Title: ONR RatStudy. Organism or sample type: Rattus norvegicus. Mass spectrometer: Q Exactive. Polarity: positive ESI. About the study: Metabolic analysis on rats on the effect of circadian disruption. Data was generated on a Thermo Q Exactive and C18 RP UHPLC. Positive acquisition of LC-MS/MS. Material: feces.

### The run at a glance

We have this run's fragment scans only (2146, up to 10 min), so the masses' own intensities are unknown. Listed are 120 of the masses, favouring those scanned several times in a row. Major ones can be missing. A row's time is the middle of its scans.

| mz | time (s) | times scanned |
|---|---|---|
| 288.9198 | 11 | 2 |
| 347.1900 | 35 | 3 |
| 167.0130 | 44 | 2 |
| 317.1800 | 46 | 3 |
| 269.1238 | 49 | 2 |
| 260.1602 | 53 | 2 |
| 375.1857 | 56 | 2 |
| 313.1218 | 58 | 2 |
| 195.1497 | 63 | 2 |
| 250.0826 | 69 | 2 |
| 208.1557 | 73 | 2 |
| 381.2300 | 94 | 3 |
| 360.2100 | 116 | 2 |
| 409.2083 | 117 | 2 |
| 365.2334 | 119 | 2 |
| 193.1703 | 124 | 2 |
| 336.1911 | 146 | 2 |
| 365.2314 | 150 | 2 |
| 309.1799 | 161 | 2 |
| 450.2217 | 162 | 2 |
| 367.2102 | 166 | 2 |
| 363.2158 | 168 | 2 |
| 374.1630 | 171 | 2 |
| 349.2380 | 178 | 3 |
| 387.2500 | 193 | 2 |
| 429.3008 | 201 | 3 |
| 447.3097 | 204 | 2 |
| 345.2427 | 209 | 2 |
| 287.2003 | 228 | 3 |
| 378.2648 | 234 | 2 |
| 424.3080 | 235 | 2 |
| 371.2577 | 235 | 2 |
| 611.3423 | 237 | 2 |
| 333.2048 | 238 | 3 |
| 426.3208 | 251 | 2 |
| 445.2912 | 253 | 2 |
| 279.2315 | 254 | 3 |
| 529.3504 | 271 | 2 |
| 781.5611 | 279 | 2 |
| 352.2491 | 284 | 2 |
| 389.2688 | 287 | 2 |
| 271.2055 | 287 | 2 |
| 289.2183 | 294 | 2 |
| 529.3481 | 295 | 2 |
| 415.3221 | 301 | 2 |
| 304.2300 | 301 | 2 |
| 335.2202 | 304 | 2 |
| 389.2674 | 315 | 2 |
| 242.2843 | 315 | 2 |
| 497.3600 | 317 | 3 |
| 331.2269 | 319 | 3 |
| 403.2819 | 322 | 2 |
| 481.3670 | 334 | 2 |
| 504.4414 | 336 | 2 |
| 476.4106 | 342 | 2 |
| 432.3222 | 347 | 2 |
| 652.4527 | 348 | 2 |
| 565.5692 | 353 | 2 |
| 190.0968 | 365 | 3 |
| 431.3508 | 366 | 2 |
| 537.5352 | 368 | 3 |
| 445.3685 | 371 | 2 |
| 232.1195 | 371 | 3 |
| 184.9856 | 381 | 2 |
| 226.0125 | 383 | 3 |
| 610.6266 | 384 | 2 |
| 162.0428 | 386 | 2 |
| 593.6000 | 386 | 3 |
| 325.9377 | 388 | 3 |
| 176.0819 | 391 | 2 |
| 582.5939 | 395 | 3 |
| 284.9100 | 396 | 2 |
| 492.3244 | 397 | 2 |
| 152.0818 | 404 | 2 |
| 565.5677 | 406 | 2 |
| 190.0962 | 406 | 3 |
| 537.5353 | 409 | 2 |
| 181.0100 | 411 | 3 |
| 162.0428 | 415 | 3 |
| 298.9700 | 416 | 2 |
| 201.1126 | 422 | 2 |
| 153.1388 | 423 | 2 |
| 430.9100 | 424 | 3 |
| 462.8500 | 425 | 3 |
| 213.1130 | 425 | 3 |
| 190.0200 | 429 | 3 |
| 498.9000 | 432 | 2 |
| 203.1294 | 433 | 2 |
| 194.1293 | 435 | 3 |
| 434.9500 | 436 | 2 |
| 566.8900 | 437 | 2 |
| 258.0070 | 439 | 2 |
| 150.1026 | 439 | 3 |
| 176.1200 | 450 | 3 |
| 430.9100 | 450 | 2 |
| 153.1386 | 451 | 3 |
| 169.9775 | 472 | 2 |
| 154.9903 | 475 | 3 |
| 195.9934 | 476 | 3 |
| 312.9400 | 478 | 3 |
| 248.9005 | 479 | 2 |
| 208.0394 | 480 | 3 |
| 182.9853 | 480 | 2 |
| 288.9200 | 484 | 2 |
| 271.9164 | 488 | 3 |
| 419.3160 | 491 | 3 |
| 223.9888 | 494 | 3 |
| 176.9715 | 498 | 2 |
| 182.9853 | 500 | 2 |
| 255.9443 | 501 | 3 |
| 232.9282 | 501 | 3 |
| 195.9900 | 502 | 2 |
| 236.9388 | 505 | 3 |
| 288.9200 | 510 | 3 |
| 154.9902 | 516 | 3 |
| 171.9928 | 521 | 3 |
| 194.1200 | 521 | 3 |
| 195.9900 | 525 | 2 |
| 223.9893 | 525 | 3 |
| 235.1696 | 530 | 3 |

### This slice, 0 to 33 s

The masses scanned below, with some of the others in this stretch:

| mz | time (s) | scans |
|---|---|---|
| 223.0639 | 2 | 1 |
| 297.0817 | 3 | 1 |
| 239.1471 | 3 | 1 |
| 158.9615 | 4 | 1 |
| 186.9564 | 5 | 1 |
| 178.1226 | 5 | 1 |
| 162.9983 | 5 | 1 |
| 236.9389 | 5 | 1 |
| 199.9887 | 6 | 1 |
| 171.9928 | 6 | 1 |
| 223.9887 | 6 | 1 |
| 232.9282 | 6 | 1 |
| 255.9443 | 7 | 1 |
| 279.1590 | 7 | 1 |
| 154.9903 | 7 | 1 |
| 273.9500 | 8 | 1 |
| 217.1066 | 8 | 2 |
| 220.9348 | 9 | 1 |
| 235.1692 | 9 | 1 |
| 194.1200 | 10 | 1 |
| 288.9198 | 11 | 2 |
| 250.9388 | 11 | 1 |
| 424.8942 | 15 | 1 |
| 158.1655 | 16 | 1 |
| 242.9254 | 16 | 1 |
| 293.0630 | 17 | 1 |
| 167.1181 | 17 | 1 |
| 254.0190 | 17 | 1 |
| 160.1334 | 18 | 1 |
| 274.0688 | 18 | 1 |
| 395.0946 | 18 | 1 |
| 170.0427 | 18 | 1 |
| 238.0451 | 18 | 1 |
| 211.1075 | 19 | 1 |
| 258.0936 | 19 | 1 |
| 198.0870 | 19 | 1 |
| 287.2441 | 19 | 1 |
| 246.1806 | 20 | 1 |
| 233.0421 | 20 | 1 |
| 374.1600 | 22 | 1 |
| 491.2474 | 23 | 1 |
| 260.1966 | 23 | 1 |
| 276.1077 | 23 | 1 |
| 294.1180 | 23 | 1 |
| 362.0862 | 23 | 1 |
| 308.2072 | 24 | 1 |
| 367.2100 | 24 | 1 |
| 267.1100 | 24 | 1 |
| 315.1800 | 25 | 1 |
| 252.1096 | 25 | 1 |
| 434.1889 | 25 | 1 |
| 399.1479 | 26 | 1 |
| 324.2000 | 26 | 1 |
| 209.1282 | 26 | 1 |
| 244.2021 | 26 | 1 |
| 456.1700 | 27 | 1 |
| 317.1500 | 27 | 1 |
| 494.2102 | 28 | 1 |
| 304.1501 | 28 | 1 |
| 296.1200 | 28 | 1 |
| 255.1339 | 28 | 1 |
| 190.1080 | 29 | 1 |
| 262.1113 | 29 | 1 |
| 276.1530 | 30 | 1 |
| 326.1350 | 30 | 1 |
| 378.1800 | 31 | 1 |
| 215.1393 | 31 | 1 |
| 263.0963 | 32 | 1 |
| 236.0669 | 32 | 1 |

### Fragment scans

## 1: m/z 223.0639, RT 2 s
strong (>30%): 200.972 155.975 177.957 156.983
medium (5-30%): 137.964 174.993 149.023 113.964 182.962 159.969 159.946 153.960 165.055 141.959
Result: No annotation.

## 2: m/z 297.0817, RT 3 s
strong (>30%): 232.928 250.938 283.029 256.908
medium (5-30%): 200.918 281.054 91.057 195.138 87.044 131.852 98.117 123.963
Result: Likely metal adduct ion. This scan alone may not settle the call. Confidence 0.71.

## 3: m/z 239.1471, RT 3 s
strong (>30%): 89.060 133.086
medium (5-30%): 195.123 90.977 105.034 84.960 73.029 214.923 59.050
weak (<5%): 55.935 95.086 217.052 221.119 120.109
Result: [M+H]+ of C10H22O6, probably pentaethylene glycol, OCCOCCOCCOCCOCCO. Confidence 0.87. Class: Organooxygen compounds.
Ranked candidates for C10H22O6 [M+H]+:
pentaethylene glycol, OCCOCCOCCOCCOCCO, p=0.87
other, p=0.13
Peak assignments:
59.050 C3H7O+
73.029 C3H5O2+
89.060 C4H9O2+ from *CCOCCO
105.034 C7H5O+
133.086 C6H13O3+ from *CCOCCOCCO
195.123 C8H19O5+ (loss of C2H4O)

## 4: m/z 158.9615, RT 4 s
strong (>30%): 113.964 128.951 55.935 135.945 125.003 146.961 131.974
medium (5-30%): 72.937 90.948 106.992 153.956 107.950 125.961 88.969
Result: Likely salt cluster ion. Confidence 0.80.

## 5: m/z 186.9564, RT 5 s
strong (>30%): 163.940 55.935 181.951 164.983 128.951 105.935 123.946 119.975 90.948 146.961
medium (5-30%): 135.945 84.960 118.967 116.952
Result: Likely inorganic or metal-containing ion. Confidence 0.80.

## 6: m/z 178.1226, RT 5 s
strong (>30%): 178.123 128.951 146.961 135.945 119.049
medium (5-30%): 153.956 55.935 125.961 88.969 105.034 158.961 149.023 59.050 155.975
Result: Ion formula C11H16NO+; adduct and structure open. Some main peaks are unassigned, so the spectrum may be mixed.

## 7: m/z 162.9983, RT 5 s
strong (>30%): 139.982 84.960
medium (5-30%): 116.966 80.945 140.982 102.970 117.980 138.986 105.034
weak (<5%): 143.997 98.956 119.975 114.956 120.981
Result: Likely inorganic or metal-containing ion. This scan alone may not settle the call. Confidence 0.78.

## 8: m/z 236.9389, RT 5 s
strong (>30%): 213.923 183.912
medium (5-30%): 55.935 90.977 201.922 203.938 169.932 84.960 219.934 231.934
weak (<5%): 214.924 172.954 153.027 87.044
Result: Likely inorganic or metal-containing ion. Confidence 0.80.

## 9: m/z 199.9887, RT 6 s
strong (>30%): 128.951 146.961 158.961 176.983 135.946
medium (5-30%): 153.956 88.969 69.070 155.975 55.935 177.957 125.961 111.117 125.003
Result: Likely inorganic or metal-containing ion. Confidence 0.80.

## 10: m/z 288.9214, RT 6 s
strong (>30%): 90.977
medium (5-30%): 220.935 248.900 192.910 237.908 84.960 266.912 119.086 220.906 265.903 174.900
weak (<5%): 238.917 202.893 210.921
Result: Likely inorganic or metal-containing ion. Confidence 0.80.

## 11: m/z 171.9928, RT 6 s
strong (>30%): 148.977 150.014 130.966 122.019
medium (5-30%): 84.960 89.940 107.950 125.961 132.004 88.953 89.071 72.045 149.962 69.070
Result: Likely inorganic or metal-containing ion. This scan alone may not settle the call. Confidence 0.78.

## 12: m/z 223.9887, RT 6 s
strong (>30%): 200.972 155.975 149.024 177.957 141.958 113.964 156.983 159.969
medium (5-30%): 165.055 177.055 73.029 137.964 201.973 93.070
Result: Likely inorganic or metal-containing ion. Confidence 0.80.

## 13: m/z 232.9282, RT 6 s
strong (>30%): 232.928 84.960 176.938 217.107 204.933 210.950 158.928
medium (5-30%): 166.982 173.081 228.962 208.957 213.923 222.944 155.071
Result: Likely inorganic or metal-containing ion. Confidence 0.80.

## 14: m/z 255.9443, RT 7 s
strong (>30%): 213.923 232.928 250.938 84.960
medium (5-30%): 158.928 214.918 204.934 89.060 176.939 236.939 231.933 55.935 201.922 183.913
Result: Likely inorganic or metal-containing ion. Confidence 0.80.

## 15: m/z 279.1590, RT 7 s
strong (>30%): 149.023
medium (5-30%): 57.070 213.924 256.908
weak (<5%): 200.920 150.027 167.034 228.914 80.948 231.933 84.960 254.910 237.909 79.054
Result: Ion formula C16H23O4+; adduct and structure open. This scan alone may not settle the call. Confidence 0.97.
Ranked candidates for C16H22O4 [M+H]+:
Diisobutyl phthalate, CC(C)COC(=O)c1ccccc1C(=O)OCC(C)C, p=0.06
Octyl hydrogen phthalate, CCCCCCCCOC(=O)c1ccccc1C(=O)O, p=0.05
Dibutyl phthalate, CCCCOC(=O)c1ccccc1C(=O)OCCCC, p=0.03
other, p=0.86
Peak assignments:
57.070 C4H9+
149.023 C8H5O3+
167.034 C8H7O4+

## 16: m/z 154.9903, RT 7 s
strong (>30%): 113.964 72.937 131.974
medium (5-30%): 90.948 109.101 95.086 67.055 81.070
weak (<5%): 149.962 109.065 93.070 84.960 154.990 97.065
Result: Likely inorganic or metal-containing ion. Confidence 0.80.

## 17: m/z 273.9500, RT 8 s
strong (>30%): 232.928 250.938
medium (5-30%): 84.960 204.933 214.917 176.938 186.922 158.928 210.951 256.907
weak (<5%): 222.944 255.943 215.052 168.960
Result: Likely inorganic or metal-containing ion. Confidence 0.80.

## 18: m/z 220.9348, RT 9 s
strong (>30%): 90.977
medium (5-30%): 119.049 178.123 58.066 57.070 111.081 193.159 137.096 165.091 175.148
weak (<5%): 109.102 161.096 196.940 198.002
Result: Unknown.

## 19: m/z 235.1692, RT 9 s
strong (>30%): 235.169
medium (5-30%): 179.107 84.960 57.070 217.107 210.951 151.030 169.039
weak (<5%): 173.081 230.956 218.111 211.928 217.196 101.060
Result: [M+H]+ of C15H22O2; best candidate, uncertain: 3,5-Ditert-butyl-4-hydroxybenzaldehyde, CC(C)(C)c1cc(C=O)cc(C(C)(C)C)c1O.

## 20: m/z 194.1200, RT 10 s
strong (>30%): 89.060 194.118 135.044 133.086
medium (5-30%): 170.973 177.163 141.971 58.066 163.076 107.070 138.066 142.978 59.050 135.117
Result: Ion C11H16NO2+, likely [M+H]+ of C11H15NO2; structure open. Confidence 0.85.
Ranked candidates for C11H15NO2 [M+H]+:
4-[2-(methylamino)propyl]benzoic acid, CNC(C)Cc1ccc(C(=O)O)cc1, p=0.11
other, p=0.89
Peak assignments:
58.066 C3H8N+
59.050 C3H7O+
135.044 C8H7O2+ (loss of C3H9N)
135.117 C10H15+ (loss of CHNO2)
163.076 C10H11O2+ (loss of CH5N)
194.118 precursor

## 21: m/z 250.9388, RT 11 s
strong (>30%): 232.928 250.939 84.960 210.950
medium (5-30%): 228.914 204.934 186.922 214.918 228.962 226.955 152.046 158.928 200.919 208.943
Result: Likely inorganic or metal-containing ion. Confidence 0.80.

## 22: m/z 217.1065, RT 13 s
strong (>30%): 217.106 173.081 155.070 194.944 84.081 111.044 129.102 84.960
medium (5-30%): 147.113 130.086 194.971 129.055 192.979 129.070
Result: Best ion formula, uncertain: C9H14N4NaO+. This scan alone may not settle the call.

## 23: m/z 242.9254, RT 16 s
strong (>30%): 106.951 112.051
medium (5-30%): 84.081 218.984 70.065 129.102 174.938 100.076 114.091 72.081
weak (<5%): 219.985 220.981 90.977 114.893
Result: Likely inorganic or metal-containing ion. Confidence 0.80.

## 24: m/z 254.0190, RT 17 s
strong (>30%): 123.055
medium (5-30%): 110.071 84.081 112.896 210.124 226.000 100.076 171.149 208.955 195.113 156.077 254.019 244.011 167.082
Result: No annotation.

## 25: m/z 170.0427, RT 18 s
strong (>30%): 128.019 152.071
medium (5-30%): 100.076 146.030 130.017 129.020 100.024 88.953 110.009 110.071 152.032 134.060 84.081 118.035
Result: Best ion formula, uncertain: C5H9NNaO4+. The call may need more than this one scan. Some main peaks are unassigned, so the spectrum may be mixed.

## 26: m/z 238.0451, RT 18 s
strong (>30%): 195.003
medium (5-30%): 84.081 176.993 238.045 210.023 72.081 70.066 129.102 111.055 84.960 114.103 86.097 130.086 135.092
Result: [M+Na]+ of C5H14NO6P; best candidate, uncertain: glycerol-3-phosphoethanolamine, NCCOP(=O)(O)OCC(O)CO. Confidence 0.52.
Ranked candidates for C5H14NO6P [M+Na]+:
glycerol-3-phosphoethanolamine, NCCOP(=O)(O)OCC(O)CO, p=0.52
other, p=0.48
Peak assignments:
70.066 C4H8N+
72.081 C4H10N+
84.081 C5H10N+
86.097 C5H12N+
176.993 C3H7NaO5P+ (loss of C2H7NO)
195.003 C3H9NaO6P+ (loss of C2H5N)
238.045 precursor

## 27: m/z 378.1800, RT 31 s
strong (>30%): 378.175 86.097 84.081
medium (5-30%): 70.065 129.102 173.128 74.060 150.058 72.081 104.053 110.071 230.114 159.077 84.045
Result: Fragments with one fitting formula: 86.097 C5H12N+, 84.081 C5H10N+, 84.045 C4H6NO+, 74.060 C3H8NO+, 72.081 C4H10N+, 70.065 C4H8N+. Commonly read as 86.097 (leucine or isoleucine immonium), 84.081 (lysine or pipecolate immonium), 84.045 (glutamate or glutamine fragment), though other structures fit.

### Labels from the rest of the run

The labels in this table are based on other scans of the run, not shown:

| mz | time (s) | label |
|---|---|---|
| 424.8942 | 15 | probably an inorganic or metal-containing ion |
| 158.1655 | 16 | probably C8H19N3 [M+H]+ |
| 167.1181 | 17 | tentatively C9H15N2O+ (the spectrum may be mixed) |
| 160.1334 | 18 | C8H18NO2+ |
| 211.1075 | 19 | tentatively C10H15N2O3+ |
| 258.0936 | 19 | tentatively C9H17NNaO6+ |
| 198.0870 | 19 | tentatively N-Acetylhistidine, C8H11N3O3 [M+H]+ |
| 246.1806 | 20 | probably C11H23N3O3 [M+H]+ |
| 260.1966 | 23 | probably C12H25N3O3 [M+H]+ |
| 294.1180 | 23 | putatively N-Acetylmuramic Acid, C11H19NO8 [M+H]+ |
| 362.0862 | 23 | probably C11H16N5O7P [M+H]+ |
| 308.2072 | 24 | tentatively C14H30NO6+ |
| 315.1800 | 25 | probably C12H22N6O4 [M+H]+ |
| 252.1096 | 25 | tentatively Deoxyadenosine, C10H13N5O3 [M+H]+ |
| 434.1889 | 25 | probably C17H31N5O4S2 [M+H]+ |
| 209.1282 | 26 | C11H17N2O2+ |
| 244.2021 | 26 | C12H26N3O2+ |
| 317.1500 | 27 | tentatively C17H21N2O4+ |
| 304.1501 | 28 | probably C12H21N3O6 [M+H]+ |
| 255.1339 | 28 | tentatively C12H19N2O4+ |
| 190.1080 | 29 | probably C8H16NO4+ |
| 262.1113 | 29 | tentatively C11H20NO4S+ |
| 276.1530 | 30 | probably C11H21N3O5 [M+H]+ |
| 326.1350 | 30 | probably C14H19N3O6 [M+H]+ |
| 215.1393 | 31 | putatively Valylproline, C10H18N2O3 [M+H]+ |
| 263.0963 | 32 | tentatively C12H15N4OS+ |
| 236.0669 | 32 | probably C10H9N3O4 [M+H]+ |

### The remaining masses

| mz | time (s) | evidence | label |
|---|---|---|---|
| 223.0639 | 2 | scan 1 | unassigned |
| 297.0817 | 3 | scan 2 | probably a metal adduct ion |
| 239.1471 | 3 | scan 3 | likely pentaethylene glycol, C10H22O6 [M+H]+, usually a lab contaminant |
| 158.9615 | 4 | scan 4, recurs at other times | probably a salt cluster ion (perhaps background, or a peak's tail) |
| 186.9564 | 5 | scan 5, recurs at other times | probably an inorganic or metal-containing ion (perhaps background, or a peak's tail) |
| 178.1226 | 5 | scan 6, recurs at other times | probably C11H16NO+ (the spectrum may be mixed) (perhaps background, or a peak's tail) |
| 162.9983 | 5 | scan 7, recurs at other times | probably an inorganic or metal-containing ion (perhaps background, or a peak's tail) |
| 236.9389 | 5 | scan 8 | probably an inorganic or metal-containing ion |
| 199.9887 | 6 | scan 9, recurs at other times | probably an inorganic or metal-containing ion (perhaps background, or a peak's tail) |
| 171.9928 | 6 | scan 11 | probably an inorganic or metal-containing ion |
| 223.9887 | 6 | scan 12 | probably an inorganic or metal-containing ion |
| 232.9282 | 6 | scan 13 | probably an inorganic or metal-containing ion |
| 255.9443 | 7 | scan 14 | probably an inorganic or metal-containing ion |
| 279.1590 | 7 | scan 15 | probably C16H23O4+ |
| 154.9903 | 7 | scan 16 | probably an inorganic or metal-containing ion |
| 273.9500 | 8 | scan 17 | probably an inorganic or metal-containing ion |
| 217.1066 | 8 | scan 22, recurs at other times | tentatively C9H14N4NaO+ (perhaps background, or a peak's tail) |
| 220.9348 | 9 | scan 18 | unassigned |
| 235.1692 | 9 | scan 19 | tentatively 3,5-Ditert-butyl-4-hydroxybenzaldehyde, C15H22O2 [M+H]+, usually a lab contaminant |
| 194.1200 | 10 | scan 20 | probably C11H15NO2 [M+H]+ |
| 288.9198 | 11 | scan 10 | probably an inorganic or metal-containing ion |
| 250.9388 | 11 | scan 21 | probably an inorganic or metal-containing ion |
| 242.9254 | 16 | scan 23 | probably an inorganic or metal-containing ion |
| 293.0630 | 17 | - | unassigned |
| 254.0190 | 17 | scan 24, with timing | probably [M+K]+ of the molecule that gives 238.0451 (tentatively glycerol-3-phosphoethanolamine) |
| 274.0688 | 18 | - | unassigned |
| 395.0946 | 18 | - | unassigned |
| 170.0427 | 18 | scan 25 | tentatively C5H9NNaO4+ (the spectrum may be mixed) |
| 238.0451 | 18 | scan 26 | tentatively glycerol-3-phosphoethanolamine, C5H14NO6P [M+Na]+ |
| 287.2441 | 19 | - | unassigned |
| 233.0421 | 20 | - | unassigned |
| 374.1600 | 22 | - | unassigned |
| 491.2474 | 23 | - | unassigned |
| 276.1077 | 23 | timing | probably [M+H-H2O]+ of the molecule that gives 294.1180 (putatively N-Acetylmuramic Acid) |
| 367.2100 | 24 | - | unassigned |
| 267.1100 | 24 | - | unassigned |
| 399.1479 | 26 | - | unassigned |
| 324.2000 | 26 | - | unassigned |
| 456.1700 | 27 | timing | probably [M+Na]+ of the molecule that gives 434.1889 (C17H31N5O4S2) |
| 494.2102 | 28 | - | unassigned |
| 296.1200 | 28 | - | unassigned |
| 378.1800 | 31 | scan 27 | unassigned |

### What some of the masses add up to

- At 18 s, 2 masses probably come from one molecule, tentatively glycerol-3-phosphoethanolamine (C5H14NO6P): 238.0451 [M+Na]+ and 254.0190 [M+K]+.
- At 23 s, 2 masses probably come from one molecule, putatively N-Acetylmuramic Acid (C11H19NO8): 294.1180 [M+H]+ and 276.1077 [M+H-H2O]+.
- At 25 s, 2 masses probably come from one molecule, C17H31N5O4S2: 434.1889 [M+H]+ and 456.1700 [M+Na]+.